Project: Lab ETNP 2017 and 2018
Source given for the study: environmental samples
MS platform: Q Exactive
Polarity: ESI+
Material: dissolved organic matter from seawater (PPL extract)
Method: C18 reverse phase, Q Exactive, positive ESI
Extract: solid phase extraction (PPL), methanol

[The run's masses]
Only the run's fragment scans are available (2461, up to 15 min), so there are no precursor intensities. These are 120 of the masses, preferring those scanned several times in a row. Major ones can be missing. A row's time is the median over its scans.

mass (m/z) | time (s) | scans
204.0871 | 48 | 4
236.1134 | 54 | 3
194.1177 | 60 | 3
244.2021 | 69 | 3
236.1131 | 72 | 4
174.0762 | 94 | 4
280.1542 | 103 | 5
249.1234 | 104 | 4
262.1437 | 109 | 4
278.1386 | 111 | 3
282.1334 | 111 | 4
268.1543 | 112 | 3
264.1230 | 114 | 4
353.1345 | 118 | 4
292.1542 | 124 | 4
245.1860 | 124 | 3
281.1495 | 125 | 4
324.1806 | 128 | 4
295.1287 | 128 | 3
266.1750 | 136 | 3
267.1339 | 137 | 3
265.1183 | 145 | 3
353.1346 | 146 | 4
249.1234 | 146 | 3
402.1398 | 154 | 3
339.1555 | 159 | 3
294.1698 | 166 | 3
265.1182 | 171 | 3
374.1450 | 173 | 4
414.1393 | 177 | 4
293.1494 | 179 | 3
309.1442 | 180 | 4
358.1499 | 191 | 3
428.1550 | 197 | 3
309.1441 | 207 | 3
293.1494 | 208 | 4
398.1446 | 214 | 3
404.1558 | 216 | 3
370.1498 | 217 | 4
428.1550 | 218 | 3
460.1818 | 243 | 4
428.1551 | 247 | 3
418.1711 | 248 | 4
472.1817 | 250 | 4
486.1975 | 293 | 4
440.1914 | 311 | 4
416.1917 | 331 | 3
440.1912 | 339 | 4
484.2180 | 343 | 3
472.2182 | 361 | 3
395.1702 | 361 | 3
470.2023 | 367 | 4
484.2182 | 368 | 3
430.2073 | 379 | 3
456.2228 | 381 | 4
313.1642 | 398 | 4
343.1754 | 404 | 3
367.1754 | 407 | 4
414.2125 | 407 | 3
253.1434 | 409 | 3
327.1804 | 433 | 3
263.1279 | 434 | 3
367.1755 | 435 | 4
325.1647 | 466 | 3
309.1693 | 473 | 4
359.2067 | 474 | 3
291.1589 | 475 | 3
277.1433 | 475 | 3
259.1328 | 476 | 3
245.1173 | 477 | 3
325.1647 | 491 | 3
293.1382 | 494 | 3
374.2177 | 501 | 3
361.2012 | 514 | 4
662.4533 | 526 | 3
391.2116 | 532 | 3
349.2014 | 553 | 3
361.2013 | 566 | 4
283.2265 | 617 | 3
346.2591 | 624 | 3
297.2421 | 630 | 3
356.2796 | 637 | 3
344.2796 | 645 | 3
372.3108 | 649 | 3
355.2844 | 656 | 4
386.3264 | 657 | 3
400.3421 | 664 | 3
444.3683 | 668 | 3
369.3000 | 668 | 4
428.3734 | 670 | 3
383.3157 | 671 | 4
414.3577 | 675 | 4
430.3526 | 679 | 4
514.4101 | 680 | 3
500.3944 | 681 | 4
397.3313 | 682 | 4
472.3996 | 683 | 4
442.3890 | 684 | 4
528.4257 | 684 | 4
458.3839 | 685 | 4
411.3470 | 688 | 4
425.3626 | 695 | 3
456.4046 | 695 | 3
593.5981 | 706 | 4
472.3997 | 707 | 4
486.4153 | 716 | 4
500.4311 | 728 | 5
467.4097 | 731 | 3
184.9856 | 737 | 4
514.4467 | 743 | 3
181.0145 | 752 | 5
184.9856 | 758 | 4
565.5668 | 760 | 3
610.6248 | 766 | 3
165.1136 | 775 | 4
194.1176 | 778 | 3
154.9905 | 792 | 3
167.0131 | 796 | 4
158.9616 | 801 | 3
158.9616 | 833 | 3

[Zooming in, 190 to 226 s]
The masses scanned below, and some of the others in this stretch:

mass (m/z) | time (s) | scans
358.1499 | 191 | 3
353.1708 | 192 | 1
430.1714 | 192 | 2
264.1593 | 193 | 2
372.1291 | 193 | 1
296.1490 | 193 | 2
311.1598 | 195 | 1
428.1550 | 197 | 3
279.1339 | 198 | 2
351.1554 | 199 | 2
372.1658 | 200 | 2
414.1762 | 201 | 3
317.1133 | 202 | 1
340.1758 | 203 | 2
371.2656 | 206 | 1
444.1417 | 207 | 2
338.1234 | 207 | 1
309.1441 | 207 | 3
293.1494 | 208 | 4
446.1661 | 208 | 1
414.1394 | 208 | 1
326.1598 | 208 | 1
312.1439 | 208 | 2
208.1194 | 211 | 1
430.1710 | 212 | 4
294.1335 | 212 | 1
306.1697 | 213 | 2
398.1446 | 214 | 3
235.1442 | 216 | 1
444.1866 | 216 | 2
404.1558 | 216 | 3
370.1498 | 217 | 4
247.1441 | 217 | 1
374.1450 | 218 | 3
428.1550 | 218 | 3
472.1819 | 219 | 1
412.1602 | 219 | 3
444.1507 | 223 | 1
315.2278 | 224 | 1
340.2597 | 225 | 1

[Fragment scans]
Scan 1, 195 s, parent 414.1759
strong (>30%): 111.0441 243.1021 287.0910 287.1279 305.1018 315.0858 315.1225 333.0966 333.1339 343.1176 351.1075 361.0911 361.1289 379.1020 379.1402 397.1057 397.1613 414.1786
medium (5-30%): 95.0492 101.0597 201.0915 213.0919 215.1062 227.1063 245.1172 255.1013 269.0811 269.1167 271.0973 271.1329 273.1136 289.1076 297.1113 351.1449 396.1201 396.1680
Likely formula C19H24O9 ([M+NH4]+, ion C19H28NO9+).
Peaks:
- 95.0492 C6H7O+
- 101.0597 C5H9O2+
- 111.0441 C6H7O2+
- 201.0915 C13H13O2+
- 213.0919 C14H13O2+
- 215.1062 C14H15O2+
- 227.1063 C15H15O2+
- 245.1172 C15H17O3+
- 255.1013 C16H15O3+
- 269.0811 C16H13O4+
- 269.1167 C17H17O3+
- 271.0973 C16H15O4+
- 271.1329 C17H19O3+
- 287.0910 C16H15O5+
- 287.1279 C17H19O4+
- 289.1076 C16H17O5+
- 297.1113 C18H17O4+
- 305.1018 C16H17O6+
- 315.0858 C17H15O6+
- 315.1225 C18H19O5+
- 333.0966 C17H17O7+
- 333.1339 C18H21O6+
- 343.1176 C19H19O6+
- 351.1075 C17H19O8+
- 351.1449 C18H23O7+ loss of CH5NO2
- 361.1289 C19H21O7+ loss of 2 H2O + NH3
- 379.1402 C19H23O8+ loss of H2O + NH3
- 414.1786 C19H28NO9+ precursor

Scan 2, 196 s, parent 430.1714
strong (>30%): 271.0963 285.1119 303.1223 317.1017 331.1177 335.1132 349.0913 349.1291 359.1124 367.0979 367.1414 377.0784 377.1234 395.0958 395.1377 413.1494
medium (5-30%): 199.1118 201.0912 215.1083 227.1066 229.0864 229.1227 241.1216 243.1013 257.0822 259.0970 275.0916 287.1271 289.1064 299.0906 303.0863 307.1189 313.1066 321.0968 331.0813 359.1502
Likely formula C19H24O10 ([M+NH4]+, ion C19H28NO10+).
Peaks:
- 199.1118 C14H15O+
- 201.0912 C13H13O2+
- 227.1066 C15H15O2+
- 229.0864 C14H13O3+
- 229.1227 C15H17O2+
- 241.1216 C16H17O2+
- 271.0963 C16H15O4+
- 285.1119 C17H17O4+
- 287.1271 C17H19O4+
- 289.1064 C16H17O5+
- 299.0906 C17H15O5+
- 303.0863 C16H15O6+
- 303.1223 C17H19O5+
- 307.1189 C16H19O6+
- 313.1066 C18H17O5+
- 317.1017 C17H17O6+
- 321.0968 C16H17O7+
- 331.0813 C17H15O7+
- 331.1177 C18H19O6+
- 335.1132 C17H19O7+
- 349.0913 C17H17O8+
- 349.1291 C18H21O7+
- 359.1124 C19H19O7+
- 377.1234 C19H21O8+ loss of 2 H2O + NH3

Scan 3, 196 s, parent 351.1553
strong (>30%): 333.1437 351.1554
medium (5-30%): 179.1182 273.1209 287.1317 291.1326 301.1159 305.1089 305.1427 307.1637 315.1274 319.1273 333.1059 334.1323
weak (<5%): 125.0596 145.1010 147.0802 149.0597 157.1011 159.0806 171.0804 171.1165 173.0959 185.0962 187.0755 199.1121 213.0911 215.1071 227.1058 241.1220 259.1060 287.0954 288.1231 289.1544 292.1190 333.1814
Best ion formula, uncertain: C17H23N2O6+.

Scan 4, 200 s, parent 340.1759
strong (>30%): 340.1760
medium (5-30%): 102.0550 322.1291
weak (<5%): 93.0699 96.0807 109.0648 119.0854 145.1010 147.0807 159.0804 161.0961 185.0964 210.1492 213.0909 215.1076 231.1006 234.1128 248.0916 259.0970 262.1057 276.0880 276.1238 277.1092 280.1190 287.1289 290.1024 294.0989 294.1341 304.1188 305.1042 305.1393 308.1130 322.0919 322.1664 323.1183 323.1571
Best ion formula, uncertain: C17H26NO6+. Another ion of the same compound would help confirm this.
Peaks:
- 93.0699 C7H9+
- 96.0807 C6H10N+
- 102.0550 C4H8NO2+
- 109.0648 C7H9O+
- 119.0854 C9H11+
- 145.1010 C11H13+
- 147.0807 C10H11O+
- 159.0804 C11H11O+
- 161.0961 C11H13O+
- 185.0964 C13H13O+
- 210.1492 C12H20NO2+
- 213.0909 C14H13O2+
- 215.1076 C14H15O2+
- 231.1006 C14H15O3+
- 234.1128 C13H16NO3+
- 259.0970 C15H15O4+
- 276.1238 C15H18NO4+
- 280.1190 C14H18NO5+ loss of C3H8O
- 287.1289 C17H19O4+ loss of 2 H2O + NH3
- 294.1341 C15H20NO5+ loss of C2H6O
- 305.1393 C17H21O5+ loss of H2O + NH3
- 340.1760 C17H26NO6+ precursor

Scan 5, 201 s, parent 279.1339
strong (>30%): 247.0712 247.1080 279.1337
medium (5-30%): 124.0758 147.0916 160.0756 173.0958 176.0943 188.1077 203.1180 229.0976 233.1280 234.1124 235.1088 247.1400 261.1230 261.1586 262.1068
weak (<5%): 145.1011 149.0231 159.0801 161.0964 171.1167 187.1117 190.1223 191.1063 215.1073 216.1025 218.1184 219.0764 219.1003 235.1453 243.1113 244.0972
Likely formula C14H18N2O4 ([M+H]+, ion C14H19N2O4+). A better scan would help confirm this.
Peaks:
- 124.0758 C7H10NO+
- 145.1011 C11H13+
- 147.0916 C9H11N2+
- 149.0231 C8H5O3+
- 159.0801 C11H11O+
- 160.0756 C10H10NO+
- 161.0964 C11H13O+
- 171.1167 C13H15+
- 173.0958 C12H13O+
- 187.1117 C13H15O+ loss of CH4N2O3
- 188.1077 C12H14NO+ loss of C2H5NO3
- 190.1223 C12H16NO+ loss of C2H3NO3
- 191.1063 C12H15O2+ loss of C2H4N2O2
- 203.1180 C12H15N2O+ loss of C2H4O3
- 216.1025 C13H14NO2+ loss of CH5NO2
- 218.1184 C13H16NO2+ loss of CH3NO2
- 219.0764 C11H11N2O3+ loss of C3H8O
- 229.0976 C13H13N2O2+
- 233.1280 C13H17N2O2+ loss of CH2O2
- 234.1124 C13H16NO3+ loss of CH3NO
- 244.0972 C14H14NO3+ loss of H2O + NH3
- 247.1080 C13H15N2O3+ loss of CH4O
- 261.1230 C14H17N2O3+ loss of H2O
- 262.1068 C14H16NO4+ loss of NH3
- 279.1337 C14H19N2O4+ precursor
Chance of each structure for C14H18N2O4 [M+H]+:
- alpha-ribazole, Cc1cc2ncn(C3OC(CO)C(O)C3O)c2cc1C 0.10
- not listed 0.90

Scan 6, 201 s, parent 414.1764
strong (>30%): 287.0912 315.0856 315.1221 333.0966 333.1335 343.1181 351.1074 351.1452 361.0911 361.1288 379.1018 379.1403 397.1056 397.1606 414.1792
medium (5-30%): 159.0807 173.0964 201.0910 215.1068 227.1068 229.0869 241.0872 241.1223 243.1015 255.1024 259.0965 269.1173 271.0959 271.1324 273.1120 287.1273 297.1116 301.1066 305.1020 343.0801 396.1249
Likely formula C19H24O9 ([M+NH4]+, ion C19H28NO9+).
Peaks:
- 159.0807 C11H11O+
- 173.0964 C12H13O+
- 201.0910 C13H13O2+
- 215.1068 C14H15O2+
- 227.1068 C15H15O2+
- 241.1223 C16H17O2+
- 255.1024 C16H15O3+
- 269.1173 C17H17O3+
- 271.0959 C16H15O4+
- 271.1324 C17H19O3+
- 273.1120 C16H17O4+
- 287.0912 C16H15O5+
- 287.1273 C17H19O4+
- 297.1116 C18H17O4+
- 301.1066 C17H17O5+
- 305.1020 C16H17O6+
- 315.0856 C17H15O6+
- 315.1221 C18H19O5+
- 333.0966 C17H17O7+
- 333.1335 C18H21O6+
- 343.1181 C19H19O6+
- 351.1074 C17H19O8+
- 351.1452 C18H23O7+ loss of CH5NO2
- 361.1288 C19H21O7+ loss of 2 H2O + NH3
- 379.1403 C19H23O8+ loss of H2O + NH3
- 414.1792 C19H28NO9+ precursor

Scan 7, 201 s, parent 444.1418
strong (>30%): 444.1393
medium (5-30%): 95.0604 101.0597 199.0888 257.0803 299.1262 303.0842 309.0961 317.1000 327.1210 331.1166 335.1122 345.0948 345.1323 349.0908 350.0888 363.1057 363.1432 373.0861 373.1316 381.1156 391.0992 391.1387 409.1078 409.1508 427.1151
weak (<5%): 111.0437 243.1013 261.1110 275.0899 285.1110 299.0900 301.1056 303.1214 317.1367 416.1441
Neutral losses: NH3 to 427.1151, C2H8NO4P to 303.1214. By mass alone: 101.0597 C5H9O2+, 95.0604 C5H7N2+.

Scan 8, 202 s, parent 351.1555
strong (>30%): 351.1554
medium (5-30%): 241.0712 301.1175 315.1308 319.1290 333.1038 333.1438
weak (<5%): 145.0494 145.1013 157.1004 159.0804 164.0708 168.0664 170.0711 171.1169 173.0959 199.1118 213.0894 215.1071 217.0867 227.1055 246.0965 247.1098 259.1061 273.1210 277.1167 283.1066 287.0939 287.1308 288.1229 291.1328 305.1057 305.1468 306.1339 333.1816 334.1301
Likely formula C17H22N2O6 ([M+H]+, ion C17H23N2O6+).
Peaks:
- 145.0494 C6H9O4+
- 145.1013 C11H13+
- 157.1004 C12H13+
- 159.0804 C11H11O+
- 164.0708 C9H10NO2+
- 168.0664 C8H10NO3+
- 171.1169 C13H15+
- 173.0959 C12H13O+
- 199.1118 C14H15O+
- 215.1071 C14H15O2+
- 217.0867 C13H13O3+
- 241.0712 C11H13O6+
- 246.0965 C10H16NO6+
- 273.1210 C12H19NO6+•
- 283.1066 C16H15N2O3+
- 288.1229 C16H18NO4+ loss of CH5NO2
- 291.1328 C15H19N2O4+ loss of C2H4O2
- 301.1175 C16H17N2O4+
- 306.1339 C16H20NO5+ loss of CH3NO
- 319.1290 C16H19N2O5+ loss of CH4O
- 333.1438 C17H21N2O5+ loss of H2O
- 351.1554 C17H23N2O6+ precursor

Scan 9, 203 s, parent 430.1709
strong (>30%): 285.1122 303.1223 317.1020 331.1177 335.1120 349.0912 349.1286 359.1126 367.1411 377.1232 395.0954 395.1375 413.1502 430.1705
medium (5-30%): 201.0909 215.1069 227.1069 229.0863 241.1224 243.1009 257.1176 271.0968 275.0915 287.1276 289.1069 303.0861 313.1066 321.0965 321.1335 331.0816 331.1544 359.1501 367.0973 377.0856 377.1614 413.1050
Likely formula C19H24O10 ([M+NH4]+, ion C19H28NO10+).
Peaks:
- 201.0909 C13H13O2+
- 215.1069 C14H15O2+
- 227.1069 C15H15O2+
- 229.0863 C14H13O3+
- 241.1224 C16H17O2+
- 257.1176 C16H17O3+
- 271.0968 C16H15O4+
- 285.1122 C17H17O4+
- 287.1276 C17H19O4+
- 289.1069 C16H17O5+
- 303.0861 C16H15O6+
- 303.1223 C17H19O5+
- 313.1066 C18H17O5+
- 317.1020 C17H17O6+
- 321.0965 C16H17O7+
- 321.1335 C17H21O6+
- 331.0816 C17H15O7+
- 331.1177 C18H19O6+
- 335.1120 C17H19O7+
- 349.0912 C17H17O8+
- 349.1286 C18H21O7+
- 359.1126 C19H19O7+
- 377.1232 C19H21O8+ loss of 2 H2O + NH3
- 430.1705 C19H28NO10+ precursor

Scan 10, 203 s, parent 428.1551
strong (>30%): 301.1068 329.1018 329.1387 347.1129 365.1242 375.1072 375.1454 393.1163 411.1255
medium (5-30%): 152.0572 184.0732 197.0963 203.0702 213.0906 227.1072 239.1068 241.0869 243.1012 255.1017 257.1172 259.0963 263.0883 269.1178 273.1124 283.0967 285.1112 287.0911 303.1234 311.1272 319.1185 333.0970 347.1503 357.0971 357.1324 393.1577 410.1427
Likely formula C19H22O10 ([M+NH4]+, ion C19H26NO10+).
Peaks:
- 197.0963 C14H13O+
- 203.0702 C12H11O3+
- 213.0906 C14H13O2+
- 227.1072 C15H15O2+
- 239.1068 C16H15O2+
- 243.1012 C15H15O3+
- 255.1017 C16H15O3+
- 257.1172 C16H17O3+
- 259.0963 C15H15O4+
- 269.1178 C17H17O3+
- 273.1124 C16H17O4+
- 283.0967 C17H15O4+
- 285.1112 C17H17O4+
- 287.0911 C16H15O5+
- 301.1068 C17H17O5+
- 303.1234 C17H19O5+
- 319.1185 C17H19O6+
- 329.1018 C18H17O6+
- 333.0970 C17H17O7+
- 347.1129 C18H19O7+
- 357.0971 C19H17O7+
- 365.1242 C18H21O8+ loss of CH5NO2
- 375.1072 C19H19O8+ loss of 2 H2O + NH3

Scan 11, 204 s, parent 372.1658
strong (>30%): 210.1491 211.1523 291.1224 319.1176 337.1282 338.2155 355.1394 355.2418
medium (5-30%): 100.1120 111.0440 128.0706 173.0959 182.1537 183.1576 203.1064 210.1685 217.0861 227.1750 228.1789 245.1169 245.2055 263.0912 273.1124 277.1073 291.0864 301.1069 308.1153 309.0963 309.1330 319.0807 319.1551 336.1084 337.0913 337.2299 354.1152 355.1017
Composition C17H26NO8+; not identified further.
Peaks:
- 111.0440 C6H7O2+
- 173.0959 C12H13O+
- 182.1537 C11H20NO+
- 203.1064 C13H15O2+
- 210.1491 C12H20NO2+
- 245.1169 C15H17O3+
- 263.0912 C14H15O5+
- 273.1124 C16H17O4+
- 277.1073 C15H17O5+
- 291.0864 C15H15O6+
- 291.1224 C16H19O5+
- 301.1069 C17H17O5+
- 309.0963 C15H17O7+
- 309.1330 C16H21O6+ loss of CH5NO2
- 319.1176 C17H19O6+ loss of 2 H2O + NH3
- 337.1282 C17H21O7+ loss of H2O + NH3
- 355.1394 C17H23O8+ loss of NH3

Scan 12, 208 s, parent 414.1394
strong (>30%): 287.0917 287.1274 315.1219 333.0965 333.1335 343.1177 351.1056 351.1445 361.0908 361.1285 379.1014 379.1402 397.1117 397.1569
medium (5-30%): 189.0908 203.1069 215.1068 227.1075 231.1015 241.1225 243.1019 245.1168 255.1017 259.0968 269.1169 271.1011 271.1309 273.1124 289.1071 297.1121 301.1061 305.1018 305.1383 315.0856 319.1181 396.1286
Composition C18H24NO10+; not identified further.
Peaks:
- 189.0908 C12H13O2+
- 203.1069 C13H15O2+
- 215.1068 C14H15O2+
- 227.1075 C15H15O2+
- 231.1015 C14H15O3+
- 241.1225 C16H17O2+
- 243.1019 C15H15O3+
- 245.1168 C15H17O3+
- 255.1017 C16H15O3+
- 259.0968 C15H15O4+
- 269.1169 C17H17O3+
- 273.1124 C16H17O4+
- 287.0917 C16H15O5+
- 287.1274 C17H19O4+
- 289.1071 C16H17O5+
- 301.1061 C17H17O5+
- 305.1018 C16H17O6+
- 305.1383 C17H21O5+
- 315.0856 C17H15O6+
- 319.1181 C17H19O6+ loss of CH5NO4
- 333.0965 C17H17O7+
- 361.0908 C18H17O8+ loss of 2 H2O + NH3
- 379.1014 C18H19O9+ loss of H2O + NH3
- 396.1286 C18H22NO9+ loss of H2O
- 397.1117 C18H21O10+ loss of NH3

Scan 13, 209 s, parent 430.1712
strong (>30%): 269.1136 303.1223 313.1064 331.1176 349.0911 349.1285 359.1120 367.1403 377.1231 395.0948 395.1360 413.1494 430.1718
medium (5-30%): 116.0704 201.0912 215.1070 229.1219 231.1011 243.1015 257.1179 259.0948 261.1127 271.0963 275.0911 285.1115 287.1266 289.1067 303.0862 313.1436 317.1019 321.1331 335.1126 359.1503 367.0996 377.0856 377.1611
Likely formula C19H24O10 ([M+NH4]+, ion C19H28NO10+).
Peaks:
- 201.0912 C13H13O2+
- 215.1070 C14H15O2+
- 229.1219 C15H17O2+
- 231.1011 C14H15O3+
- 257.1179 C16H17O3+
- 261.1127 C15H17O4+
- 271.0963 C16H15O4+
- 285.1115 C17H17O4+
- 287.1266 C17H19O4+
- 289.1067 C16H17O5+
- 303.0862 C16H15O6+
- 303.1223 C17H19O5+
- 313.1064 C18H17O5+
- 317.1019 C17H17O6+
- 321.1331 C17H21O6+
- 331.1176 C18H19O6+
- 335.1126 C17H19O7+
- 349.0911 C17H17O8+
- 349.1285 C18H21O7+
- 359.1120 C19H19O7+
- 367.1403 C18H23O8+ loss of CH5NO2
- 377.1231 C19H21O8+ loss of 2 H2O + NH3
- 430.1718 C19H28NO10+ precursor

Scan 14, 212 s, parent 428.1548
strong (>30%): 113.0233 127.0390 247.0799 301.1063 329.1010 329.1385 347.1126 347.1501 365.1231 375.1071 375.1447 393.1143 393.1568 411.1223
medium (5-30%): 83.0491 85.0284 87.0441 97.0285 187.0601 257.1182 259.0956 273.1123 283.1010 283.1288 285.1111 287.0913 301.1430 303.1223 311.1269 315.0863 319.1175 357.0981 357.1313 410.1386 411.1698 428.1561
Likely formula C19H22O10 ([M+NH4]+, ion C19H26NO10+).
Peaks:
- 83.0491 C5H7O+
- 85.0284 C4H5O2+
- 87.0441 C4H7O2+
- 97.0285 C5H5O2+
- 113.0233 C5H5O3+
- 127.0390 C6H7O3+
- 187.0601 C8H11O5+
- 257.1182 C16H17O3+
- 259.0956 C15H15O4+
- 273.1123 C16H17O4+
- 285.1111 C17H17O4+
- 287.0913 C16H15O5+
- 301.1063 C17H17O5+
- 301.1430 C18H21O4+
- 303.1223 C17H19O5+
- 315.0863 C17H15O6+
- 319.1175 C17H19O6+
- 329.1010 C18H17O6+
- 347.1126 C18H19O7+
- 357.0981 C19H17O7+
- 365.1231 C18H21O8+ loss of CH5NO2
- 375.1071 C19H19O8+ loss of 2 H2O + NH3
- 428.1561 C19H26NO10+ precursor

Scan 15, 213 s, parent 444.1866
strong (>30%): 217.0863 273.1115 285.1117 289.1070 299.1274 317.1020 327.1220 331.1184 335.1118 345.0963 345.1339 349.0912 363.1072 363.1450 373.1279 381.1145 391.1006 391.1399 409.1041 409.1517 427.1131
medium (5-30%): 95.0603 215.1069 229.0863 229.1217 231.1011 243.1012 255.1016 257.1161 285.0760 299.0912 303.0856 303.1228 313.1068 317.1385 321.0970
Likely formula C20H26O10 ([M+NH4]+, ion C20H30NO10+).
Peaks:
- 215.1069 C14H15O2+
- 217.0863 C13H13O3+
- 229.0863 C14H13O3+
- 229.1217 C15H17O2+
- 231.1011 C14H15O3+
- 243.1012 C15H15O3+
- 285.1117 C17H17O4+
- 299.0912 C17H15O5+
- 299.1274 C18H19O4+
- 303.1228 C17H19O5+
- 313.1068 C18H17O5+
- 317.1020 C17H17O6+
- 317.1385 C18H21O5+
- 327.1220 C19H19O5+
- 331.1184 C18H19O6+
- 335.1118 C17H19O7+
- 345.0963 C18H17O7+
- 345.1339 C19H21O6+
- 349.0912 C17H17O8+
- 363.1072 C18H19O8+
- 363.1450 C19H23O7+
- 373.1279 C20H21O7+
- 391.1399 C20H23O8+ loss of 2 H2O + NH3

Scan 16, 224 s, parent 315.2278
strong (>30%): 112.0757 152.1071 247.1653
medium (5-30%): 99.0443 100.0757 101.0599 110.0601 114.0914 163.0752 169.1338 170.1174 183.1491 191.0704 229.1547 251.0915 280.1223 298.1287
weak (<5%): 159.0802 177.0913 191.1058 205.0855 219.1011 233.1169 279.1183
Neutral losses: C5H8 to 247.1653. By mass alone: 170.1174 C9H16NO2+, 169.1338 C9H17N2O+, 152.1071 C9H14NO+, 114.0914 C6H12NO+, 112.0757 C6H10NO+, 110.0601 C6H8NO+, 101.0599 C5H9O2+, 100.0757 C5H10NO+, 99.0443 C5H7O2+. Ranked ion formulas (unconfirmed): C16H31N2O4+ 0.44.

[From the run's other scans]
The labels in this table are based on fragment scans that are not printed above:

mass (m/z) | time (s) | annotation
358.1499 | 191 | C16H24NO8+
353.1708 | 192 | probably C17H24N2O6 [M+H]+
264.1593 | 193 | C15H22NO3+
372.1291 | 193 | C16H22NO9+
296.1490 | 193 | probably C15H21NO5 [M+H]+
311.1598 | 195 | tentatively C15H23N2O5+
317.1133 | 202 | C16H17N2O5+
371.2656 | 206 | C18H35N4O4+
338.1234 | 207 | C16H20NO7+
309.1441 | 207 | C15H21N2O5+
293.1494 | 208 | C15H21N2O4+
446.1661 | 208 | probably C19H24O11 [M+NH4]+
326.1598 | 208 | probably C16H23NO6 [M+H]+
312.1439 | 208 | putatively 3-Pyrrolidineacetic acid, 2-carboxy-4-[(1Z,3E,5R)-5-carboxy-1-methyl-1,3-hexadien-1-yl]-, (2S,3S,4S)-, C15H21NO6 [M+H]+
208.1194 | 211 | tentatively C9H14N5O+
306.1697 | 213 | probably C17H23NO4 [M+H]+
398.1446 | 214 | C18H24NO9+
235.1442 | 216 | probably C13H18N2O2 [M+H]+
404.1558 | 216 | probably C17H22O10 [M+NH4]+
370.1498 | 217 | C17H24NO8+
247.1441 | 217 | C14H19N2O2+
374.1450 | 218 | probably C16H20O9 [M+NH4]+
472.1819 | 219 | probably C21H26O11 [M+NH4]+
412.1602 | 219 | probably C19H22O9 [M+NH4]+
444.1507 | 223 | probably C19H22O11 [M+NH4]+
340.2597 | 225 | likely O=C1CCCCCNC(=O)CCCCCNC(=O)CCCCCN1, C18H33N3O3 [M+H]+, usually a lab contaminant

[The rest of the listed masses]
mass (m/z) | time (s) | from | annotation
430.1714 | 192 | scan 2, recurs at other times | probably C19H24O10 [M+NH4]+ (perhaps background, or a peak's tail)
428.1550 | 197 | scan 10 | probably C19H22O10 [M+NH4]+
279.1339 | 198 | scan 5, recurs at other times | probably C14H18N2O4 [M+H]+ (perhaps background, or a peak's tail)
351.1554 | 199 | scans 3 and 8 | probably C17H22N2O6 [M+H]+
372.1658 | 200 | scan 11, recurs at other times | C17H26NO8+ (perhaps background, or a peak's tail)
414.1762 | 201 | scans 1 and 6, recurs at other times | probably C19H24O9 [M+NH4]+ (perhaps background, or a peak's tail)
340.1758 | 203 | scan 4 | tentatively C17H26NO6+
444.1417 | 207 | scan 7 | unknown
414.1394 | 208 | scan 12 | C18H24NO10+
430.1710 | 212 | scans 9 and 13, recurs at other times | probably C19H24O10 [M+NH4]+ (perhaps background, or a peak's tail)
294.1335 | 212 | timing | probably [M+H-H2O]+ of the molecule that gives 312.1439 (C15H21NO6)
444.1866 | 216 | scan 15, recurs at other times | probably C20H26O10 [M+NH4]+ (perhaps background, or a peak's tail)
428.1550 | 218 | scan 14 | probably C19H22O10 [M+NH4]+
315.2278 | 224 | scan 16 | unknown

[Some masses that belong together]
- At 208 s, 2 masses probably come from one molecule, putatively 3-Pyrrolidineacetic acid, 2-carboxy-4-[(1Z,3E,5R)-5-carboxy-1-methyl-1,3-hexadien-1-yl]-, (2S,3S,4S)- (C15H21NO6): 312.1439 [M+H]+ and 294.1335 [M+H-H2O]+.